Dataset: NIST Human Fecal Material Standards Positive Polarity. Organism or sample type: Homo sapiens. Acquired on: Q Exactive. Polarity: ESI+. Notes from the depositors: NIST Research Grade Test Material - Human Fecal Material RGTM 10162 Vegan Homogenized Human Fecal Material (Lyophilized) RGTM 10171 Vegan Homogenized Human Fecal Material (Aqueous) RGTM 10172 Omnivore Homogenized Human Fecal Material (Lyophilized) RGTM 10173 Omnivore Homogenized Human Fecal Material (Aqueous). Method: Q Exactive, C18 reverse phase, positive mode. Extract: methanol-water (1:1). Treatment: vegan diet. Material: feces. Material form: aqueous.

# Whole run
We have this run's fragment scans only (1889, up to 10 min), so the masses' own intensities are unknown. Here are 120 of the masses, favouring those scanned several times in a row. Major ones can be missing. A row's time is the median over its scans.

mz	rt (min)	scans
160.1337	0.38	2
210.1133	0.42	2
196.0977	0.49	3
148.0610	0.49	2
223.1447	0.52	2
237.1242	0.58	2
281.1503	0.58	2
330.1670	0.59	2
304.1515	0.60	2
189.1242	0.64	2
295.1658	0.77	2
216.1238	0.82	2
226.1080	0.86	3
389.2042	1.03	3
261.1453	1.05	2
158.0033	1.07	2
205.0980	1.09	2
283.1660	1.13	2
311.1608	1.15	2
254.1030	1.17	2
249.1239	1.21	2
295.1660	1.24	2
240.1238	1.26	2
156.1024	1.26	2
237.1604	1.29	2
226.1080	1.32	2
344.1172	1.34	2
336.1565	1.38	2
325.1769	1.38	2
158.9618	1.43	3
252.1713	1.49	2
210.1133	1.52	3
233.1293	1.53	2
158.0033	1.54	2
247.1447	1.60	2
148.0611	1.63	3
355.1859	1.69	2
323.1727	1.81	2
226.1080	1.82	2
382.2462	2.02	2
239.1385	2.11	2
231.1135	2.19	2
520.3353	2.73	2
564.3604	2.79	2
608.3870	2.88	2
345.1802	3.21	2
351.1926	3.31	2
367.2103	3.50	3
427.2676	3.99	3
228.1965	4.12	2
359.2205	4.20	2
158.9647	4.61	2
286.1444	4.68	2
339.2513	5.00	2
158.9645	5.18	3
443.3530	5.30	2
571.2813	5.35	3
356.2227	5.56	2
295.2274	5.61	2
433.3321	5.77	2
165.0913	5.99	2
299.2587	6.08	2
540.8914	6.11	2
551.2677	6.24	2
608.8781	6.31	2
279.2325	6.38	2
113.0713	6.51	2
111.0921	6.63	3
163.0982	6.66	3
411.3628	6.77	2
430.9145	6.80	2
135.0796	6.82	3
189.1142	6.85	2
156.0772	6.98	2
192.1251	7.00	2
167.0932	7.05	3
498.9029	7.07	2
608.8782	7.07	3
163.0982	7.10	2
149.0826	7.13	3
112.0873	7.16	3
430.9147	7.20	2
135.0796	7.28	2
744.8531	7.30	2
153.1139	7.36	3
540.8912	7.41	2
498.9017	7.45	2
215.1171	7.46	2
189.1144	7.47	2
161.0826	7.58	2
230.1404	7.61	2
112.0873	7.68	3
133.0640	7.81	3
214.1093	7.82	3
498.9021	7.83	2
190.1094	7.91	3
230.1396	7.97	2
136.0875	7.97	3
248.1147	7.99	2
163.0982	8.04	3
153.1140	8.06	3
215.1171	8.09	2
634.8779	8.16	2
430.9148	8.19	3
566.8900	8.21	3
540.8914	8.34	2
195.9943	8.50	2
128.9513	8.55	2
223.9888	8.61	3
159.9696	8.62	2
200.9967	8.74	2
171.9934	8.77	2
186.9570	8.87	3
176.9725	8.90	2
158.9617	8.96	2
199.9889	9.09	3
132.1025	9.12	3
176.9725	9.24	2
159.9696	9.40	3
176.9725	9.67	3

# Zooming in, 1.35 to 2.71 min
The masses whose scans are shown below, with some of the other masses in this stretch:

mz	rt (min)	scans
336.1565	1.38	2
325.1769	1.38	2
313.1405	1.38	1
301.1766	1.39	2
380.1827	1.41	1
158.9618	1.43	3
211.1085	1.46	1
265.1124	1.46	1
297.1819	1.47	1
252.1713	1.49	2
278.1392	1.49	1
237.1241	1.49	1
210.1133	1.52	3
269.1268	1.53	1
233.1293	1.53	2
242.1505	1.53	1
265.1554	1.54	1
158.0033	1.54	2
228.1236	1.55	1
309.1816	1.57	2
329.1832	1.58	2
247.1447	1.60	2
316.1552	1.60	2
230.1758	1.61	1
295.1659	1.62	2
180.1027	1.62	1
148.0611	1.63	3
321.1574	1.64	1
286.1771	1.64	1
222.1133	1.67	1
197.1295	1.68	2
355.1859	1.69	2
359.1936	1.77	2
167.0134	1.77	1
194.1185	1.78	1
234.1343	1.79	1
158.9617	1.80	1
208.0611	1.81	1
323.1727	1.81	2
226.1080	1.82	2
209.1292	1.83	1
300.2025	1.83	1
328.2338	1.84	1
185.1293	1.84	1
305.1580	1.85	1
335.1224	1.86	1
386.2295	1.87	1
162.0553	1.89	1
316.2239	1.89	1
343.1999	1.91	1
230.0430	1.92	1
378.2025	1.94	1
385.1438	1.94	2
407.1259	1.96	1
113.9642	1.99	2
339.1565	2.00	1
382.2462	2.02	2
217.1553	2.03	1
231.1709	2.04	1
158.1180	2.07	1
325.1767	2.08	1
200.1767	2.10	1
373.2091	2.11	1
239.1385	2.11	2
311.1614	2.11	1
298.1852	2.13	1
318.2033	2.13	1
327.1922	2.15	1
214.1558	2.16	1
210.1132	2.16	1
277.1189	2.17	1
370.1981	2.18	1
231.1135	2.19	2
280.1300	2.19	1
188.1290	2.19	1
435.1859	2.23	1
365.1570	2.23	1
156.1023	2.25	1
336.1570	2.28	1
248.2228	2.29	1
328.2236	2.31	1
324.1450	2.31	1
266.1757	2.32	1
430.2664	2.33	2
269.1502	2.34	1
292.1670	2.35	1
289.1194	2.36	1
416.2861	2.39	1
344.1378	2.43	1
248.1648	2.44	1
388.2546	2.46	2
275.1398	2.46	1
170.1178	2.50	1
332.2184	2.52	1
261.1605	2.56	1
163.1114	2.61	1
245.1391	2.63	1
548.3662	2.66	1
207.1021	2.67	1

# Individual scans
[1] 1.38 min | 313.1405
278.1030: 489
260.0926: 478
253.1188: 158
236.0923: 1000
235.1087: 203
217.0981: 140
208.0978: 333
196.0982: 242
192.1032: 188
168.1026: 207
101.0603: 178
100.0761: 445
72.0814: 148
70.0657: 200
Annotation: Best ion formula, uncertain: C14H21N2O6+.
Assigned peaks:
- 70.0657: C4H8N+
- 72.0814: C4H10N+
- 100.0761: C5H10NO+
- 101.0603: C5H9O2+
- 168.1026: C9H14NO2+
- 192.1032: C11H14NO2+
- 196.0982: C10H14NO3+
- 208.0978: C11H14NO3+
- 217.0981: C12H13N2O2+
- 235.1087: C12H15N2O3+
- 236.0923: C12H14NO4+
- 253.1188: C12H17N2O4+
- 260.0926: C14H14NO4+
- 278.1030: C14H16NO5+

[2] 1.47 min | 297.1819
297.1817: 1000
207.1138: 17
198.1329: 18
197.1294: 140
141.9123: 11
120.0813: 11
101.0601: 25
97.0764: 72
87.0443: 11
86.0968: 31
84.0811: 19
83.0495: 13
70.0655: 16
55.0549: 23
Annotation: Best ion formula, uncertain: C15H25N2O4+.
Assigned peaks:
- 55.0549: C4H7+
- 70.0655: C4H8N+
- 83.0495: C5H7O+
- 84.0811: C5H10N+
- 86.0968: C5H12N+
- 87.0443: C4H7O2+
- 97.0764: C5H9N2+
- 101.0601: C5H9O2+
- 120.0813: C8H10N+
- 197.1294: C10H17N2O2+
- 207.1138: C11H15N2O2+
- 297.1817: precursor

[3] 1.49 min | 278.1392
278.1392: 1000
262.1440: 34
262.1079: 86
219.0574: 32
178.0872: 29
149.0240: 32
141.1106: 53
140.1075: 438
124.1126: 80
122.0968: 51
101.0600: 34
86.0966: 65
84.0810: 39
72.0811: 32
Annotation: Likely formula C15H19NO4 ([M+H]+, ion C15H20NO4+). Class: Benzene and substituted derivatives.
Assigned peaks:
- 72.0811: C4H10N+
- 84.0810: C5H10N+
- 86.0966: C5H12N+
- 101.0600: C5H9O2+
- 122.0968: C8H12N+
- 124.1126: C8H14N+
- 140.1075: C8H14NO+
- 149.0240: C8H5O3+
- 178.0872: C10H12NO2+
- 262.1079: C14H16NO4+
- 278.1392: precursor

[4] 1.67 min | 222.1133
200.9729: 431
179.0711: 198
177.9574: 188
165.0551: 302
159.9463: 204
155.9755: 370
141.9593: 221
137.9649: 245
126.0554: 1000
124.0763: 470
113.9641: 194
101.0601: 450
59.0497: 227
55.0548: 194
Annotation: Likely formula C12H15NO3 ([M+H]+, ion C12H16NO3+).
Assigned peaks:
- 55.0548: C4H7+
- 59.0497: C3H7O+
- 101.0601: C5H9O2+
- 124.0763: C7H10NO+
- 126.0554: C6H8NO2+
- 165.0551: C9H9O3+
- 179.0711: C10H11O3+

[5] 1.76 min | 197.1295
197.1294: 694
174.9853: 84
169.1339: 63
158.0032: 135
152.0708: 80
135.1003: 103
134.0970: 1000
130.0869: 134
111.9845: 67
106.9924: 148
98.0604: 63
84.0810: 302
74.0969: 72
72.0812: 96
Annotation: Tentatively alpha-Amino-1H-pyrrole-1-hexanoic acid, NC(CCCCn1cccc1)C(=O)O (C10H16N2O2, [M+H]+). Class: Carboxylic acids and derivatives. This scan alone may not settle the call.
Assigned peaks:
- 72.0812: C4H10N+
- 74.0969: C4H12N+
- 84.0810: C5H10N+
- 98.0604: C5H8NO+
- 130.0869: C6H12NO2+
- 134.0970: C9H12N+
- 152.0708: C8H10NO2+
- 169.1339: C9H17N2O+
- 197.1294: precursor
Candidates for C10H16N2O2 [M+H]+, with the chance of each:
- 0.51 alpha-Amino-1H-pyrrole-1-hexanoic acid, NC(CCCCn1cccc1)C(=O)O
- 0.05 Amyclenomycin, NC1C=CC(CCC(N)C(=O)O)C=C1
- 0.44 other

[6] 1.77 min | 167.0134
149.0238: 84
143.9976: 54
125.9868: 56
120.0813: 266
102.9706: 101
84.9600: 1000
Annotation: Probably not a sample metabolite as such: calcium adduct ion, CaC5H7N2O2+.

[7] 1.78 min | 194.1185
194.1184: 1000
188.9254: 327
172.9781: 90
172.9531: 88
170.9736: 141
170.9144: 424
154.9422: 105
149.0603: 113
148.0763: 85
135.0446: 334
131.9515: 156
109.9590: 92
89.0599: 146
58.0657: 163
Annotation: Best ion formula, uncertain: C11H16NO2+. This scan alone may not settle the call.

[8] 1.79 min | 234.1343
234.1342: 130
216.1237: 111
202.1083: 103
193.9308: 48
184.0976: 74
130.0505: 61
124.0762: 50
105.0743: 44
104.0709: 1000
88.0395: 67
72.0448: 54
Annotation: Tentatively Methyl pantothenate, COC(=O)CCNC(=O)C(O)C(C)(C)CO (C10H19NO5, [M+H]+). Class: Carboxylic acids and derivatives.
Assigned peaks:
- 72.0448: C3H6NO+
- 88.0395: C3H6NO2+
- 104.0709: C4H10NO2+
- 124.0762: C7H10NO+
- 130.0505: C5H8NO3+
- 184.0976: C9H14NO3+
- 202.1083: C9H16NO4+
- 216.1237: C10H18NO4+
- 234.1342: precursor
Candidates for C10H19NO5 [M+H]+, with the chance of each:
- 0.65 Methyl pantothenate, COC(=O)CCNC(=O)C(O)C(C)(C)CO
- 0.35 other

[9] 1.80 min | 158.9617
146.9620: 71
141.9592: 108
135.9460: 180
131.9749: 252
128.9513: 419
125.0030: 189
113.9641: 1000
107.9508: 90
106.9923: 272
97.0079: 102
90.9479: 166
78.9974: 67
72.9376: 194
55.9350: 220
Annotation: Likely salt cluster ion.

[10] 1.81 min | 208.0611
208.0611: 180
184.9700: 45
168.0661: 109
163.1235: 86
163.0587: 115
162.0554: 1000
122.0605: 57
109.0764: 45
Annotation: Likely formula C10H9NO4 ([M+H]+, ion C10H10NO4+).
Assigned peaks:
- 122.0605: C7H8NO+
- 162.0554: C9H8NO2+
- 208.0611: precursor

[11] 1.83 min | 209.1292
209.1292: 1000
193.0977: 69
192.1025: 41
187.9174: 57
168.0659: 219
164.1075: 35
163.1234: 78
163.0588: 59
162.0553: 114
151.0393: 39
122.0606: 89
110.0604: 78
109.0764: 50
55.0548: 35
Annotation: Best ion formula, uncertain: C11H17N2O2+.
Assigned peaks:
- 55.0548: C4H7+
- 109.0764: C6H9N2+
- 110.0604: C6H8NO+
- 122.0606: C7H8NO+
- 163.1234: C10H15N2+
- 164.1075: C10H14NO+
- 192.1025: C11H14NO2+
- 193.0977: C10H13N2O2+
- 209.1292: precursor

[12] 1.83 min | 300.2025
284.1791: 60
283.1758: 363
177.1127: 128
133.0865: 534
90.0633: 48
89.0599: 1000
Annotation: Hexaethylene glycol, OCCOCCOCCOCCOCCOCCO; C12H26O7, [M+NH4]+. No standard was run. Class: Organooxygen compounds.
Assigned peaks:
- 89.0599: C4H9O2+
- 133.0865: C6H13O3+
- 283.1758: C12H27O7+
Candidates for C12H26O7 [M+NH4]+, with the chance of each:
- 0.94 Hexaethylene glycol, OCCOCCOCCOCCOCCOCCO
- 0.06 other

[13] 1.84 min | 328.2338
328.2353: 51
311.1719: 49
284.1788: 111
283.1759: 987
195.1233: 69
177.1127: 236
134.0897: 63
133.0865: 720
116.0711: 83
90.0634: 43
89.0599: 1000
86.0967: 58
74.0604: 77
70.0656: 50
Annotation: Tentatively CCOCCOCCOCCOCCOCCOCCO (C14H30O7, [M+NH4]+). Class: Organooxygen compounds.
Assigned peaks:
- 89.0599: C4H9O2+
- 133.0865: C6H13O3+
- 177.1127: C8H17O4+
- 195.1233: C8H19O5+
- 283.1759: C12H27O7+
- 328.2353: precursor
Candidates for C14H30O7 [M+NH4]+, with the chance of each:
- 0.60 CCOCCOCCOCCOCCOCCOCCO
- 0.40 other

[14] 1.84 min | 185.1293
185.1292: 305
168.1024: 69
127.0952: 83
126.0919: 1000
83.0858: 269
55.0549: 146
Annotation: Likely formula C9H16N2O2 ([M+H]+, ion C9H17N2O2+).
Assigned peaks:
- 55.0549: C4H7+
- 83.0858: C6H11+
- 126.0919: C7H12NO+
- 168.1024: C9H14NO2+
- 185.1292: precursor

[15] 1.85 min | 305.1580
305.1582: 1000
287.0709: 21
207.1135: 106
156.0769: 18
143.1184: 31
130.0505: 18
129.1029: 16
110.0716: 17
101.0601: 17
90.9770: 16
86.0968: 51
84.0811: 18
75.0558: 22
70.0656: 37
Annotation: Comes out with scan 12, and together they fit one molecule, C12H26O7, as [M+NH4]+ there and [M+Na]+ here. Going by this scan only: Small ions: 156.0769 C6H10N3O2+, 143.1184 C7H15N2O+, 130.0505 C5H8NO3+, 129.1029 C6H13N2O+, 110.0716 C5H8N3+, 101.0601 C5H9O2+, 86.0968 C5H12N+, 84.0811 C5H10N+, 75.0558 C2H7N2O+, 70.0656 C4H8N+. Often a marker: 110.0716 (histidine immonium), 86.0968 (leucine or isoleucine immonium), 84.0811 (lysine or pipecolate immonium); isomers are possible. Formula: undetermined. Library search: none.

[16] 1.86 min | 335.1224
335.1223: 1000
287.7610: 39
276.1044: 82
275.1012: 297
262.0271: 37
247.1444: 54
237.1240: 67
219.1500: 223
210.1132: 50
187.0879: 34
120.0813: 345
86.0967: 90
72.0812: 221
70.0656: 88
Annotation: Best ion formula, uncertain: C14H20N2NaO6+. Another ion of the same compound would help confirm this.
Assigned peaks:
- 70.0656: C4H8N+
- 72.0812: C4H10N+
- 86.0967: C5H12N+
- 120.0813: C8H10N+
- 187.0879: C11H11N2O+
- 210.1132: C11H16NO3+
- 237.1240: C12H17N2O3+
- 275.1012: C12H16N2NaO4+
- 335.1223: precursor

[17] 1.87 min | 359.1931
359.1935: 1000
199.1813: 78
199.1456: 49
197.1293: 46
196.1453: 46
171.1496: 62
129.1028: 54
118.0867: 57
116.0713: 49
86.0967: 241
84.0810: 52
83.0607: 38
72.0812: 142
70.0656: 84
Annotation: Likely formula C15H26N4O6 ([M+H]+, ion C15H27N4O6+). This scan alone may not settle the call.
Assigned peaks:
- 70.0656: C4H8N+
- 72.0812: C4H10N+
- 83.0607: C4H7N2+
- 84.0810: C5H10N+
- 86.0967: C5H12N+
- 116.0713: C5H10NO2+
- 118.0867: C5H12NO2+
- 129.1028: C6H13N2O+
- 171.1496: C9H19N2O+
- 196.1453: C10H18N3O+
- 197.1293: C10H17N2O2+
- 199.1456: C10H19N2O2+
- 199.1813: C11H23N2O+
- 359.1935: precursor

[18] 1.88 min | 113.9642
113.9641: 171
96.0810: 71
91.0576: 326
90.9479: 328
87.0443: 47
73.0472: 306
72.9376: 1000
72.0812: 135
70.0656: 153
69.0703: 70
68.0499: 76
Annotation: Probably not a sample metabolite as such: iron adduct ion, FeC2H4NO+.

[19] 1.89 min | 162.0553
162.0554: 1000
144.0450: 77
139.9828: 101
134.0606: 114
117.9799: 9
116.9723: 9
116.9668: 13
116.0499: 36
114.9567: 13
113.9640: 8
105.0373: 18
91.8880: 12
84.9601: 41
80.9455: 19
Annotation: Likely formula C9H7NO2 ([M+H]+, ion C9H8NO2+).
Assigned peaks:
- 116.0499: C8H6N+
- 134.0606: C8H8NO+
- 144.0450: C9H6NO+
- 162.0554: precursor
Candidates for C9H7NO2 [M+H]+, with the chance of each:
- 0.13 2,4-Quinolinediol, Oc1cc(O)c2ccccc2n1
- 0.04 2,3-dihydroisoquinoline-1,4-dione, O=C1CNC(=O)c2ccccc21
- 0.03 quinoline-2,6-diol, Oc1ccc2nc(O)ccc2c1
- 0.03 1,2-dihydroisoquinoline-3,4-dione, O=C1NCc2ccccc2C1=O
- 0.77 other

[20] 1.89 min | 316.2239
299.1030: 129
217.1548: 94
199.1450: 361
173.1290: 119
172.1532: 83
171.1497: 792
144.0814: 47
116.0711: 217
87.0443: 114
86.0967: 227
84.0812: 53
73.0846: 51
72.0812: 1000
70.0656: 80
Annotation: [M+H]+ of C15H29N3O4; a weak lead is CC(C)C(N)C(=O)NC(C(=O)NC(C(=O)O)C(C)C)C(C)C or something close to it. Class: Polypeptides.
Assigned peaks:
- 70.0656: C4H8N+
- 72.0812: C4H10N+
- 84.0812: C5H10N+
- 86.0967: C5H12N+
- 87.0443: C4H7O2+
- 116.0711: C5H10NO2+
- 144.0814: C10H10N+
- 171.1497: C9H19N2O+
- 173.1290: C8H17N2O2+
- 199.1450: C10H19N2O2+
- 217.1548: C10H21N2O3+

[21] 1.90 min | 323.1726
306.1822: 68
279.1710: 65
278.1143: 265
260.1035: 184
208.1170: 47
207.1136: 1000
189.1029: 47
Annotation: Neutral losses: C2H7N to 278.1143. Formula candidates: C15H23N4O4+, score 0.12. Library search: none.

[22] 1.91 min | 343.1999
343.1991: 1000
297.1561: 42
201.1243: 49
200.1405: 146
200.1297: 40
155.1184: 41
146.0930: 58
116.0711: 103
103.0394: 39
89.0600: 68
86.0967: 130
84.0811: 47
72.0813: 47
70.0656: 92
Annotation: Best ion formula, uncertain: C15H27N4O5+. This scan alone may not settle the call.
Assigned peaks:
- 70.0656: C4H8N+
- 72.0813: C4H10N+
- 84.0811: C5H10N+
- 86.0967: C5H12N+
- 89.0600: C4H9O2+
- 103.0394: C4H7O3+
- 116.0711: C5H10NO2+
- 146.0930: C5H12N3O2+
- 155.1184: C8H15N2O+
- 200.1297: C10H18NO3+
- 200.1405: C9H18N3O2+
- 201.1243: C9H17N2O3+
- 297.1561: C13H21N4O4+
- 343.1991: precursor
Candidates for C15H26N4O5 [M+H]+, with the chance of each:
- 0.17 Asn-Ile-Pro, CCC(C)C(NC(=O)C(N)CC(N)=O)C(=O)N1CCCC1C(=O)O
- 0.05 Asn-Leu-Pro, CC(C)CC(NC(=O)C(N)CC(N)=O)C(=O)N1CCCC1C(=O)O
- 0.78 other

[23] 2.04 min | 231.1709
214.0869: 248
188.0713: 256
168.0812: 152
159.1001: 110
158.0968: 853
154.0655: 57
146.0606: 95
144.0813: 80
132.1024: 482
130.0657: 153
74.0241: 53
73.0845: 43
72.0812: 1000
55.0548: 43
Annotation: Likely formula C11H22N2O3 ([M+H]+, ion C11H23N2O3+).

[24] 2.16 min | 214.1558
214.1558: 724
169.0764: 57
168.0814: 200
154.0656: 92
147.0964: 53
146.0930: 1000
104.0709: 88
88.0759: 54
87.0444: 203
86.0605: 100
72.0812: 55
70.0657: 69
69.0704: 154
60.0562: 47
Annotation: Likely formula C10H19N3O2 ([M+H]+, ion C10H20N3O2+).
Assigned peaks:
- 69.0704: C5H9+
- 70.0657: C4H8N+
- 72.0812: C4H10N+
- 86.0605: C4H8NO+
- 87.0444: C4H7O2+
- 88.0759: C4H10NO+
- 104.0709: C4H10NO2+
- 146.0930: C5H12N3O2+
- 214.1558: precursor
Candidates for C10H19N3O2 [M+H]+, with the chance of each:
- 0.20 N-(3-carboxypropyl)-N-(3-methyl-2-butenyl) guanidine, CC(C)=CCN(CCCC(=O)O)C(=N)N
- 0.10 CC(C)=CCNC(N)=NCCCC(=O)O
- 0.06 CC(C)=CCOC(=O)CCCN=C(N)N (in silico)
- 0.64 other

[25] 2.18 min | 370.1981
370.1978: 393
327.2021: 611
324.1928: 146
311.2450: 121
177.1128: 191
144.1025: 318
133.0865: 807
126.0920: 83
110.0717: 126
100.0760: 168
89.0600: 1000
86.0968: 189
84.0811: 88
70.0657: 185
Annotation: Best ion formula, uncertain: C17H28N3O6+.
Assigned peaks:
- 70.0657: C4H8N+
- 84.0811: C5H10N+
- 86.0968: C5H12N+
- 89.0600: C4H9O2+
- 100.0760: C5H10NO+
- 110.0717: C5H8N3+
- 126.0920: C7H12NO+
- 133.0865: C6H13O3+
- 144.1025: C7H14NO2+
- 177.1128: C8H17O4+
- 324.1928: C16H26N3O4+
- 370.1978: precursor

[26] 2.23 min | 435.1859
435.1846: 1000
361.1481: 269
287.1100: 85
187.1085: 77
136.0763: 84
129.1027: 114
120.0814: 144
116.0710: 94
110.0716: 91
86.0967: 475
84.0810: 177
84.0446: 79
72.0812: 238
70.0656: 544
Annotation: Small ions: 136.0763 C8H10NO+, 129.1027 C6H13N2O+, 120.0814 C8H10N+, 116.0710 C5H10NO2+, 110.0716 C5H8N3+, 86.0967 C5H12N+, 84.0810 C5H10N+, 84.0446 C4H6NO+, 72.0812 C4H10N+, 70.0656 C4H8N+. Often a marker: 136.0763 (tyrosine immonium), 120.0814 (phenylalanine immonium), 110.0716 (histidine immonium); isomers are possible. Formula: undetermined. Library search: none.

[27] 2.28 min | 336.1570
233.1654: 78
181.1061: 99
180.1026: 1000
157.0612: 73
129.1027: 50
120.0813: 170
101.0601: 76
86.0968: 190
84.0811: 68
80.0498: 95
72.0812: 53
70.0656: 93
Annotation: Small ions: 157.0612 C6H9N2O3+, 120.0813 C8H10N+, 101.0601 C5H9O2+, 86.0968 C5H12N+, 84.0811 C5H10N+, 80.0498 C5H6N+, 72.0812 C4H10N+, 70.0656 C4H8N+. Often a marker: 120.0813 (phenylalanine immonium), 86.0968 (leucine or isoleucine immonium); isomers are possible. Formula candidates: C16H22N3O5+, score 0.32. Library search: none.

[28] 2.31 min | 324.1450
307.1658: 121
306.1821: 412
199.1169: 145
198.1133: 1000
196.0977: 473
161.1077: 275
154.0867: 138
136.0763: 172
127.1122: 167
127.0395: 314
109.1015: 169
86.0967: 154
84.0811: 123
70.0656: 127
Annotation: Likely formula C16H21NO6 ([M+H]+, ion C16H22NO6+).
Assigned peaks:
- 70.0656: C4H8N+
- 84.0811: C5H10N+
- 86.0967: C5H12N+
- 109.1015: C8H13+
- 127.0395: C6H7O3+
- 127.1122: C8H15O+
- 136.0763: C8H10NO+
- 154.0867: C8H12NO2+
- 196.0977: C10H14NO3+
- 198.1133: C10H16NO3+

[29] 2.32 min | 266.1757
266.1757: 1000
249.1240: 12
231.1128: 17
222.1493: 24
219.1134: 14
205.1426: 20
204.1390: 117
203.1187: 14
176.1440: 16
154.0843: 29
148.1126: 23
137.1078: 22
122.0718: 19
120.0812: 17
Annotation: Best ion formula, uncertain: C15H24NO3+. Another ion of the same compound would help confirm this.
Assigned peaks:
- 120.0812: C8H10N+
- 148.1126: C10H14N+
- 176.1440: C12H18N+
- 204.1390: C13H18NO+
- 222.1493: C13H20NO2+
- 266.1757: precursor

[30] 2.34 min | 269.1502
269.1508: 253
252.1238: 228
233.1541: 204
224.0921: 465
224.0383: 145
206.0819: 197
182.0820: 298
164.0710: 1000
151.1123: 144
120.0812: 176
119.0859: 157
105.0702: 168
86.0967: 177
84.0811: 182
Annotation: Likely formula C13H17NO4 ([M+NH4]+, ion C13H21N2O4+).
Assigned peaks:
- 84.0811: C5H10N+
- 86.0967: C5H12N+
- 105.0702: C8H9+
- 119.0859: C9H11+
- 120.0812: C8H10N+
- 151.1123: C10H15O+
- 164.0710: C9H10NO2+
- 182.0820: C9H12NO3+
- 206.0819: C11H12NO3+
- 224.0921: C11H14NO4+
- 252.1238: C13H18NO4+
- 269.1508: precursor

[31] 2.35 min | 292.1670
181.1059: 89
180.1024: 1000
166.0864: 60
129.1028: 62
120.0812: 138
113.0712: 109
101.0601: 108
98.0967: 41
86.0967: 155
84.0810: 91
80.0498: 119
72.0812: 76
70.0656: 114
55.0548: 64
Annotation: Best ion formula, uncertain: C15H22N3O3+.
Assigned peaks:
- 55.0548: C4H7+
- 70.0656: C4H8N+
- 72.0812: C4H10N+
- 80.0498: C5H6N+
- 84.0810: C5H10N+
- 86.0967: C5H12N+
- 98.0967: C6H12N+
- 101.0601: C5H9O2+
- 113.0712: C5H9N2O+
- 120.0812: C8H10N+
- 129.1028: C6H13N2O+
- 166.0864: C9H12NO2+
- 180.1024: C10H14NO2+

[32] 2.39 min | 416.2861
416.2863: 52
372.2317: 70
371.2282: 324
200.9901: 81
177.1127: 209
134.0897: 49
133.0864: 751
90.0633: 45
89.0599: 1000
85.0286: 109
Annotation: Likely formula C18H38O9 ([M+NH4]+, ion C18H42NO9+). Class: Organooxygen compounds.
Assigned peaks:
- 85.0286: C4H5O2+
- 89.0599: C4H9O2+
- 133.0864: C6H13O3+
- 177.1127: C8H17O4+
- 371.2282: C16H35O9+
- 416.2863: precursor
Candidates for C18H38O9 [M+NH4]+, with the chance of each:
- 0.41 3,6,9,12,15,18,21,24-octaoxahexacosan-1-ol, CCOCCOCCOCCOCCOCCOCCOCCOCCO
- 0.59 other

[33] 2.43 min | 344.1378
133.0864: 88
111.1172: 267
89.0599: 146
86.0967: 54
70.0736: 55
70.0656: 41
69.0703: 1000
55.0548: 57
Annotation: Small ions: 133.0864 C6H13O3+, 111.1172 C8H15+, 89.0599 C4H9O2+, 86.0967 C5H12N+, 69.0703 C5H9+, 55.0548 C4H7+. Formula candidates: C12H26NO8S+, score 0.23. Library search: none.

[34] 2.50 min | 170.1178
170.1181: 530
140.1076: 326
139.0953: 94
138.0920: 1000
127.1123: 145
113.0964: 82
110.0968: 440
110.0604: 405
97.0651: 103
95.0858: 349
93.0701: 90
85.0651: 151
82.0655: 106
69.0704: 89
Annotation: Likely formula C9H15NO2 ([M+H]+, ion C9H16NO2+).
Assigned peaks:
- 69.0704: C5H9+
- 82.0655: C5H8N+
- 85.0651: C5H9O+
- 93.0701: C7H9+
- 95.0858: C7H11+
- 97.0651: C6H9O+
- 110.0604: C6H8NO+
- 110.0968: C7H12N+
- 113.0964: C7H13O+
- 127.1123: C8H15O+
- 138.0920: C8H12NO+
- 140.1076: C8H14NO+
- 170.1181: precursor

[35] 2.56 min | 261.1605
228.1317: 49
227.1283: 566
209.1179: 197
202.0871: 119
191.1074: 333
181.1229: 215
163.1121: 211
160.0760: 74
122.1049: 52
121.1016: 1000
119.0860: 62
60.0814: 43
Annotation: Best ion formula, uncertain: C15H21N2O2+. Another ion of the same compound would help confirm this.
Assigned peaks:
- 60.0814: C3H10N+
- 119.0860: C9H11+
- 121.1016: C9H13+
- 160.0760: C10H10NO+
- 163.1121: C11H15O+
- 181.1229: C11H17O2+
- 191.1074: C12H15O2+
- 202.0871: C12H12NO2+

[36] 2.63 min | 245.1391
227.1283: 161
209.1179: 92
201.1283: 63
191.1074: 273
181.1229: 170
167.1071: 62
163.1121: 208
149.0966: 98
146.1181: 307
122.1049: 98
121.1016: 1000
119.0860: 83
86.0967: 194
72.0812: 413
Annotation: Neutral losses: H2O to 227.1283, 3 H2O to 191.1074, CH2O2 + H2O to 181.1229. Small ions: 121.1016 C9H13+, 86.0967 C5H12N+, 72.0812 C4H10N+. Often a marker: 86.0967 (leucine or isoleucine immonium); isomers are possible. Formula: undetermined. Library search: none.

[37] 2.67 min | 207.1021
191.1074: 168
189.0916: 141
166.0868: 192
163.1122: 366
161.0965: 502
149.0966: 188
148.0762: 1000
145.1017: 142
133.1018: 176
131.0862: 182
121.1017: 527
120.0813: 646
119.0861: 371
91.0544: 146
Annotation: Neutral losses: CO2 to 163.1122, CH2O2 to 161.0965, C2H2O3 to 133.1018, C3H2O3 to 121.1017. Small ions: 163.1122 C11H15O+, 149.0966 C10H13O+, 145.1017 C11H13+, 133.1018 C10H13+, 131.0862 C10H11+, 121.1017 C9H13+, 119.0861 C9H11+, 91.0544 C7H7+. Formula: undetermined. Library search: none.

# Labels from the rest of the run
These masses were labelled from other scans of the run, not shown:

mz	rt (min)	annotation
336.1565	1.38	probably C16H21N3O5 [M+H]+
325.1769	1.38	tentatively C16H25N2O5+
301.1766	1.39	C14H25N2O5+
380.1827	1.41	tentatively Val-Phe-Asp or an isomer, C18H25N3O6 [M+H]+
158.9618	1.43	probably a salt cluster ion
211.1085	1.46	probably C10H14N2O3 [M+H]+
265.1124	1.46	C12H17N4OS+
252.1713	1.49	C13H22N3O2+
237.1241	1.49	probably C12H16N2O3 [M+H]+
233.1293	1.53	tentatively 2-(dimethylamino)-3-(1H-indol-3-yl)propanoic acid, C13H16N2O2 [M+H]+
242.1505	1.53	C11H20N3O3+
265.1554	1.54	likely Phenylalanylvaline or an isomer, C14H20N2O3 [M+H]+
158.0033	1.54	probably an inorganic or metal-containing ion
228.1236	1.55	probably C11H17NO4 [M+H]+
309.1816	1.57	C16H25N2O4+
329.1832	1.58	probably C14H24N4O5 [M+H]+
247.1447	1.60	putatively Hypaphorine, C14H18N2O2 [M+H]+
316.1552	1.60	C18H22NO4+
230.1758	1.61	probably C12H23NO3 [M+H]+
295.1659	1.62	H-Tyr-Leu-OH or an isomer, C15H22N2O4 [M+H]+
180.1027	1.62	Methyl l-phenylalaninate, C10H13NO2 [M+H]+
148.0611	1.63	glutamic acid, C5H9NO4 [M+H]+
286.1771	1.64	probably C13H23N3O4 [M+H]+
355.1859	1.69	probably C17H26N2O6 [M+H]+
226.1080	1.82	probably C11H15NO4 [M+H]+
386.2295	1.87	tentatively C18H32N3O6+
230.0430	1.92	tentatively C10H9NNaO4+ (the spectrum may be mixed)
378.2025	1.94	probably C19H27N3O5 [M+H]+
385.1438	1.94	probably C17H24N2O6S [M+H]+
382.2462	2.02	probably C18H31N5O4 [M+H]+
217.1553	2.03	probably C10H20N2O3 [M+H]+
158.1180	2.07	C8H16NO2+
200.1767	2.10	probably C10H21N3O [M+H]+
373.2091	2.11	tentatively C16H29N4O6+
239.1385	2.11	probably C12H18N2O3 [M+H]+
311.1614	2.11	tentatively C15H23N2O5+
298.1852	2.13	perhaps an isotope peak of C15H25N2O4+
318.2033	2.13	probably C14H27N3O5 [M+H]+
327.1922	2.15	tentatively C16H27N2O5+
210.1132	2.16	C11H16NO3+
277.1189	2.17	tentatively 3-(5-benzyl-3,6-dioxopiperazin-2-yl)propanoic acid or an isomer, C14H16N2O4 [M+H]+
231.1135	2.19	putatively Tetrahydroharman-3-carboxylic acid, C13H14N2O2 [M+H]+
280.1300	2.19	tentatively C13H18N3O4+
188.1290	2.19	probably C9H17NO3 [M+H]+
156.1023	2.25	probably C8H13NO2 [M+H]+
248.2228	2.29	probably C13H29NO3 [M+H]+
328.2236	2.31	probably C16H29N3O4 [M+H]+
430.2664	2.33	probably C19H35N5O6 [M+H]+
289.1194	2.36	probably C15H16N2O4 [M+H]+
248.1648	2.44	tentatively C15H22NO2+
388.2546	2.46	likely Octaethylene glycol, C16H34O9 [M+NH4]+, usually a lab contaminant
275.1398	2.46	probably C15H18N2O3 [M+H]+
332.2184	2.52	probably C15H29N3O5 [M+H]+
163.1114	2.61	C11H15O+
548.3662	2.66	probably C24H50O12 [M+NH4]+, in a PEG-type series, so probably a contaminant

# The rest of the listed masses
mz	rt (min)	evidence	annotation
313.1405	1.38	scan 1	tentatively C14H21N2O6+
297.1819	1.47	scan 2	tentatively C15H25N2O4+
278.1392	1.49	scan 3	probably C15H19NO4 [M+H]+
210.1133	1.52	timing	probably [M+H-H2O]+ of the molecule that gives 228.1236 (C11H17NO4)
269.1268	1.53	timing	probably [M+Na]+ of the molecule that gives 247.1447 (putatively Hypaphorine)
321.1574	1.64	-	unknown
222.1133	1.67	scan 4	probably C12H15NO3 [M+H]+
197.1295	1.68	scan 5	tentatively alpha-Amino-1H-pyrrole-1-hexanoic acid, C10H16N2O2 [M+H]+
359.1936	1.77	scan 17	probably C15H26N4O6 [M+H]+
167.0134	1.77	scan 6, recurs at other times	probably a calcium adduct ion (perhaps background, or a peak's tail)
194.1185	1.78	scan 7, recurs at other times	tentatively C11H16NO2+ (perhaps background, or a peak's tail)
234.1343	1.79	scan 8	tentatively Methyl pantothenate, C10H19NO5 [M+H]+
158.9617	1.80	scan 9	probably a salt cluster ion
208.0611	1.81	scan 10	probably C10H9NO4 [M+H]+
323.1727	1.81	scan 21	unknown
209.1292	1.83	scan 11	tentatively C11H17N2O2+
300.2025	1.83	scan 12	Hexaethylene glycol, C12H26O7 [M+NH4]+, usually a lab contaminant
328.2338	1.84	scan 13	tentatively CCOCCOCCOCCOCCOCCOCCO, C14H30O7 [M+NH4]+, usually a lab contaminant
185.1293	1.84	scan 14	probably C9H16N2O2 [M+H]+
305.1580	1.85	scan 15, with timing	probably [M+Na]+ of the molecule that gives 300.2025 (Hexaethylene glycol), usually a lab contaminant
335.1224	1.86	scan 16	tentatively C14H20N2NaO6+
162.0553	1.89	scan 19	probably C9H7NO2 [M+H]+
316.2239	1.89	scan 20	tentatively CC(C)C(N)C(=O)NC(C(=O)NC(C(=O)O)C(C)C)C(C)C or an isomer, C15H29N3O4 [M+H]+
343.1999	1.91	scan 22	tentatively C15H27N4O5+
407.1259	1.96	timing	probably [M+Na]+ of the molecule that gives 385.1438 (C17H24N2O6S)
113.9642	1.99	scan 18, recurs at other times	probably an iron adduct ion (perhaps background, or a peak's tail)
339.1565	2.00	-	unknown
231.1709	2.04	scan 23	probably C11H22N2O3 [M+H]+
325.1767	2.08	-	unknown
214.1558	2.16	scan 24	probably C10H19N3O2 [M+H]+
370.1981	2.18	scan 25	tentatively C17H28N3O6+
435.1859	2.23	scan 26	unknown
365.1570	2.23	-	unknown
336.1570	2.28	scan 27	unknown
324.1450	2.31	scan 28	probably C16H21NO6 [M+H]+
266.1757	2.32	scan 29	tentatively C15H24NO3+
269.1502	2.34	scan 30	probably C13H17NO4 [M+NH4]+
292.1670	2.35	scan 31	tentatively C15H22N3O3+
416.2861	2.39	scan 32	probably C18H38O9 [M+NH4]+, in a PEG-type series, so probably a contaminant
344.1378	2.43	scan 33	unknown
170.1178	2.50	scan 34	probably C9H15NO2 [M+H]+
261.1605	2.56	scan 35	tentatively C15H21N2O2+
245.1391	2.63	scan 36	unknown
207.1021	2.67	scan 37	unknown

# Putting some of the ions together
- At 1.55 min, 2 masses probably come from one molecule, C11H17NO4: 228.1236 [M+H]+ and 210.1133 [M+H-H2O]+.
- At 1.60 min, 2 masses probably come from one molecule, putatively Hypaphorine (C14H18N2O2): 247.1447 [M+H]+ and 269.1268 [M+Na]+.
- At 1.83 min, 2 masses probably come from one molecule, Hexaethylene glycol (C12H26O7), usually a lab contaminant: 300.2025 [M+NH4]+ and 305.1580 [M+Na]+.
- At 1.94 min, 2 masses probably come from one molecule, C17H24N2O6S: 385.1438 [M+H]+ and 407.1259 [M+Na]+.